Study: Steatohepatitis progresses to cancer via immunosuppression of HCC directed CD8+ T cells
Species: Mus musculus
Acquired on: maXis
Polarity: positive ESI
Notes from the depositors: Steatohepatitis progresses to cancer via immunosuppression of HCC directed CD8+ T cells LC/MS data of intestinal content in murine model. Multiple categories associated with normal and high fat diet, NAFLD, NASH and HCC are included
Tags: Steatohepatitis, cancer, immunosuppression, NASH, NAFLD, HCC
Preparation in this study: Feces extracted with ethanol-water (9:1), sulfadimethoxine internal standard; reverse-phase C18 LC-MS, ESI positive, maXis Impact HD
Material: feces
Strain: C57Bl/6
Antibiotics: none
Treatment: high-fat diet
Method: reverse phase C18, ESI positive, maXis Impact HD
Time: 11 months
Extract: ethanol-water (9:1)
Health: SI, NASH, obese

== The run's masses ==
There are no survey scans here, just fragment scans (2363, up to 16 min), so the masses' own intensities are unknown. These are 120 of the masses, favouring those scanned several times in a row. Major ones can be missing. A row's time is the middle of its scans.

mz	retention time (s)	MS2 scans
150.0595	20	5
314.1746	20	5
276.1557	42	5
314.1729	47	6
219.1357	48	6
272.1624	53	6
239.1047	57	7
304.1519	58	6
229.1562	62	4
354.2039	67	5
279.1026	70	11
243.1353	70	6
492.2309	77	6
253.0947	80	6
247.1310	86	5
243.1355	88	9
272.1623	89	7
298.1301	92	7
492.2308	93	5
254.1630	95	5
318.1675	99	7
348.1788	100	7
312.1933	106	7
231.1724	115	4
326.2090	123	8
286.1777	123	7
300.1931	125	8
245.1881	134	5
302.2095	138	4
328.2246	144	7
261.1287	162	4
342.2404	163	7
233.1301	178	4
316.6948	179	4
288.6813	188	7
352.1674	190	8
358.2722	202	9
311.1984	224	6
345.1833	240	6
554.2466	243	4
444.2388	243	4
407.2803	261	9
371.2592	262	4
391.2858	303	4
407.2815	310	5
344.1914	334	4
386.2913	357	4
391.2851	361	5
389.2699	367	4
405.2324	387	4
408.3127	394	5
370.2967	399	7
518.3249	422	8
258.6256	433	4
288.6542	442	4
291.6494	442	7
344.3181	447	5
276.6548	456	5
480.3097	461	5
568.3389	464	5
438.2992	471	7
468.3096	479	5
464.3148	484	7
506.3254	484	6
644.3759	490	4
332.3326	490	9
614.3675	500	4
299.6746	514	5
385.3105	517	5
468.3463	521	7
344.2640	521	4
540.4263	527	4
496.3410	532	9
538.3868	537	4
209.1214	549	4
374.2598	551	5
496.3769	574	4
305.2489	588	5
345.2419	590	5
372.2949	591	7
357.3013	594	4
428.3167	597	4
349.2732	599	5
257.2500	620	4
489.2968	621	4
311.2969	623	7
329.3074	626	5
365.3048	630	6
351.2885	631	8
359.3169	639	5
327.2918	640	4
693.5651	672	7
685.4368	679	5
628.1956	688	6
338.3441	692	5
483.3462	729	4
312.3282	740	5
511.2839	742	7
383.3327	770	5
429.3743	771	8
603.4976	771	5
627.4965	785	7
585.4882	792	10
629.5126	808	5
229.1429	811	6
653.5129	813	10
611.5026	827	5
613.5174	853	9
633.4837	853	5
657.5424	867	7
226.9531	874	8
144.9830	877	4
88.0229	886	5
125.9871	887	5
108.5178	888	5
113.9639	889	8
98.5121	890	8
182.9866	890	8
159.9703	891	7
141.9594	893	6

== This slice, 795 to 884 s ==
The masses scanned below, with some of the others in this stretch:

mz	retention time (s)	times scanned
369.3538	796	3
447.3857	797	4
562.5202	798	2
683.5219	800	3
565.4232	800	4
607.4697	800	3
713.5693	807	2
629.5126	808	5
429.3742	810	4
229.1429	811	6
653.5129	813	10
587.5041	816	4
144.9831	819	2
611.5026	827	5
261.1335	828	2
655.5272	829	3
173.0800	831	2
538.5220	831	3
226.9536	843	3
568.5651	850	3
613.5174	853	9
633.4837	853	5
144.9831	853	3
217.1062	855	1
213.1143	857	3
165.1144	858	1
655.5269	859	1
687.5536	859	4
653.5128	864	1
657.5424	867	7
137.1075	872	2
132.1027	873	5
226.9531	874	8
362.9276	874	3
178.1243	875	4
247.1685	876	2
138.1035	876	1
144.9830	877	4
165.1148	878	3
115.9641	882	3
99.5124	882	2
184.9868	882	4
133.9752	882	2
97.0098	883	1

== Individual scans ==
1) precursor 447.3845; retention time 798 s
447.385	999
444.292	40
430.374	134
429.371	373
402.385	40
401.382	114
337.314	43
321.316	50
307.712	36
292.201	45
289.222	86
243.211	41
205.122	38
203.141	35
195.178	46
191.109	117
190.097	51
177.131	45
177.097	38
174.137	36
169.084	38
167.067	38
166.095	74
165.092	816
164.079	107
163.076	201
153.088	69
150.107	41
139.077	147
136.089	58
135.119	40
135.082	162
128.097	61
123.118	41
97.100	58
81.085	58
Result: Composition C29H51O3+; not identified further. Likely class: Prenol lipids.
Fragment ions:
- 97.100 C7H13+
- 123.118 C9H15+
- 135.082 C9H11O+
- 135.119 C10H15+
- 139.077 C8H11O2+
- 163.076 C10H11O2+
- 165.092 C10H13O2+
- 191.109 C12H15O2+
- 205.122 C13H17O2+
- 243.211 C18H27+
- 321.316 C22H41O+
- 337.314 C22H41O2+
- 401.382 C28H49O+
- 429.371 C29H49O2+
- 447.385 C29H51O3+ precursor

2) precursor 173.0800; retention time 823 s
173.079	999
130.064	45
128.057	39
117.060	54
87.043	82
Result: Best ion formula, uncertain: C8H13O4+.
Fragment ions:
- 87.043 C4H7O2+
- 173.079 C8H13O4+ precursor

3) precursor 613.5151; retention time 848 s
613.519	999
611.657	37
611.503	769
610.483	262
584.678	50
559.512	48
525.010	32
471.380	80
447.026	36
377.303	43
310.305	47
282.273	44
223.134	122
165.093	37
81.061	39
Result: Best ion formula, uncertain: C40H69O4+. This scan alone may not settle the call.

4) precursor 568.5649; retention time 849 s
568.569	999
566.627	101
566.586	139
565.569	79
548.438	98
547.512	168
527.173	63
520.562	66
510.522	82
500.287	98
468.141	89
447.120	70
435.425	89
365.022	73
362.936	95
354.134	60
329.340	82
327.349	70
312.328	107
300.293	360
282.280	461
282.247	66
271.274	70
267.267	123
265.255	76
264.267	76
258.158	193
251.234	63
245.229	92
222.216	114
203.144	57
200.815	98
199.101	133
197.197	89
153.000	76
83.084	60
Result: Composition C36H74NO3+; not identified further. This scan alone may not settle the call.

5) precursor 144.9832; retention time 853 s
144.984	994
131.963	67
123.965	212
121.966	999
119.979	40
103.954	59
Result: Composition C5H2N2NaS+; not identified further. This scan alone may not settle the call. Much of the strong signal is not assigned to this ion.

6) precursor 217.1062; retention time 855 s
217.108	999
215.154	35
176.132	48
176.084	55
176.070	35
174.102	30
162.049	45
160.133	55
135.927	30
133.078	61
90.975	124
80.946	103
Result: Likely inorganic or metal-containing ion. This scan alone may not settle the call.

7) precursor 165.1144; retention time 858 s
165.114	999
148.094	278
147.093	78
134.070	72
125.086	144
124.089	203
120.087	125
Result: Best ion formula, uncertain: C8H13N4+. This scan alone may not settle the call.

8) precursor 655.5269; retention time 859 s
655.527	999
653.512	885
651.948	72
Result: Best ion formula, uncertain: C40H72NaO5+. This scan alone may not settle the call.

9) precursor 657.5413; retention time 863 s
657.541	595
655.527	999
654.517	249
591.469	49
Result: Best ion formula, uncertain: C40H74NaO5+.

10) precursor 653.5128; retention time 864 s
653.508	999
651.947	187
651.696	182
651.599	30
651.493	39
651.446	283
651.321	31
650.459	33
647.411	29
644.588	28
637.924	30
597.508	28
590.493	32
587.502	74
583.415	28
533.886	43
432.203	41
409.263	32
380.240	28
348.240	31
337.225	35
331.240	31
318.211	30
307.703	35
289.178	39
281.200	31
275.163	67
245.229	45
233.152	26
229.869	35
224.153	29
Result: Best ion formula, uncertain: C40H70NaO5+. Another ion of the same compound would help confirm this.

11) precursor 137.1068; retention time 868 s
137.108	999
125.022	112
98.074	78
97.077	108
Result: Best ion formula, uncertain: C8H13N2+. This scan alone may not settle the call.

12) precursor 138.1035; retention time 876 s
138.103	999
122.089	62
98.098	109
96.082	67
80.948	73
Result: Best ion formula, uncertain: C7H12N3+.
Fragment ions:
- 96.082 C6H10N+
- 98.098 C6H12N+
- 138.103 C7H12N3+ precursor
Structure candidates for C7H11N3 [M+H]+, most likely first:
- 2,4,6-triaminotoluene, Cc1c(N)cc(N)cc1N (0.35)
- 3,3a,4,7,8,8a-hexahydropyrazolo[4,3-c]azepine, C1=NCC2CN=NC2CC1 (0.03)
- other (0.62)

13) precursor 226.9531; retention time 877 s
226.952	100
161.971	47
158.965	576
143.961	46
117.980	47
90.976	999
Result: Likely salt cluster ion.

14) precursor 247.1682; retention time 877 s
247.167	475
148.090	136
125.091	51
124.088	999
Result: Best ion formula, uncertain: C12H19N6+. This scan alone may not settle the call.
Fragment ions:
- 124.088 C6H10N3+
- 247.167 C12H19N6+ precursor

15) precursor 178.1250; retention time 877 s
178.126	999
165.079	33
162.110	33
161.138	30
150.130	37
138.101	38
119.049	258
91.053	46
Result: Ion C11H16NO+, likely [M+H]+ of C11H15NO; structure open.
Fragment ions:
- 91.053 C7H7+
- 119.049 C8H7O+
- 150.130 C10H16N+

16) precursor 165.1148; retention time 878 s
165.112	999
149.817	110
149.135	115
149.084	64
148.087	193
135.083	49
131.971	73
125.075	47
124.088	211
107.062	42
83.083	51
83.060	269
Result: Composition C8H13N4+; not identified further.
Fragment ions:
- 83.060 C4H7N2+
- 107.062 C6H7N2+
- 124.088 C6H10N3+
- 148.087 C8H10N3+
- 149.084 C7H9N4+
- 165.112 C8H13N4+ precursor

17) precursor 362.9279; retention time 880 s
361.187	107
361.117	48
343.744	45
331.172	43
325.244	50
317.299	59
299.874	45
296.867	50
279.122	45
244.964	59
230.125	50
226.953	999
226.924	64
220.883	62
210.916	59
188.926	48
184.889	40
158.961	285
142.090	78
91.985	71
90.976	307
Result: Likely salt cluster ion.

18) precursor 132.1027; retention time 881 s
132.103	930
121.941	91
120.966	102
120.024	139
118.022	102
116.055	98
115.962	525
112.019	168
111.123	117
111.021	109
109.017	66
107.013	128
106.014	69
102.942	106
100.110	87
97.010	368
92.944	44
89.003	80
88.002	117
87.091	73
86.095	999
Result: Composition C6H14NO2+; not identified further.

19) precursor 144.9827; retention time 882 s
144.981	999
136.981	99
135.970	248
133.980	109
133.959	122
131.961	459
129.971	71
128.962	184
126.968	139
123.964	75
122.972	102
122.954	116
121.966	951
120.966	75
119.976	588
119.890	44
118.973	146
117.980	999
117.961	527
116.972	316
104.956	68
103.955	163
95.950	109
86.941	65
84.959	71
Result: Likely inorganic or metal-containing ion. This scan alone may not settle the call.

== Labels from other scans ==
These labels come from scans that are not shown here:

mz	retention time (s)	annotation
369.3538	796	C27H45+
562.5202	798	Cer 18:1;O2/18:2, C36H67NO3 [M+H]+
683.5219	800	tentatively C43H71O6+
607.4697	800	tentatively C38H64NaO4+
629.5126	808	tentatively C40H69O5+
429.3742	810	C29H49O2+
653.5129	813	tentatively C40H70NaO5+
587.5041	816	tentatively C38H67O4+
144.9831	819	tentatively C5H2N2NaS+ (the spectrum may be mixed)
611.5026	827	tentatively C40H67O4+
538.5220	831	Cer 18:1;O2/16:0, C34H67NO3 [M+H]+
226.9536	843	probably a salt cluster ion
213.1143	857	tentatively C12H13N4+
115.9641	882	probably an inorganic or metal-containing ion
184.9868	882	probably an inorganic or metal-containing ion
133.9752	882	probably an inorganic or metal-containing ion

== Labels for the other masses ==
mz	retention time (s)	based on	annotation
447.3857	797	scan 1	C29H51O3+
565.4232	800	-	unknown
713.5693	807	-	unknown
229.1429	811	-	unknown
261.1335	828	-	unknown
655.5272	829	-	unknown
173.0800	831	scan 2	tentatively C8H13O4+
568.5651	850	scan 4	probably C36H74NO3+
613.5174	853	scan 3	tentatively C40H69O4+
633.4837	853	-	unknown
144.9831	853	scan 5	probably C5H2N2NaS+ (the spectrum may be mixed)
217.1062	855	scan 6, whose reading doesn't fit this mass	unknown
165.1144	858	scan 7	tentatively C8H13N4+
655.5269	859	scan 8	tentatively C40H72NaO5+
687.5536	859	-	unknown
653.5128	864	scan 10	tentatively C40H70NaO5+
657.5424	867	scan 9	tentatively C40H74NaO5+
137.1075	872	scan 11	tentatively C8H13N2+
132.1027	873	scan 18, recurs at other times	probably C6H14NO2+ (perhaps background, or a peak's tail)
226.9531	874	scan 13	probably a salt cluster ion
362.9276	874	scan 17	probably a salt cluster ion
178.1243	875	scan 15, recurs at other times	probably C11H15NO [M+H]+ (perhaps background, or a peak's tail)
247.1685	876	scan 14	tentatively C12H19N6+
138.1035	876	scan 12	tentatively C7H12N3+
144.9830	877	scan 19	probably an inorganic or metal-containing ion
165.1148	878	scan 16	C8H13N4+
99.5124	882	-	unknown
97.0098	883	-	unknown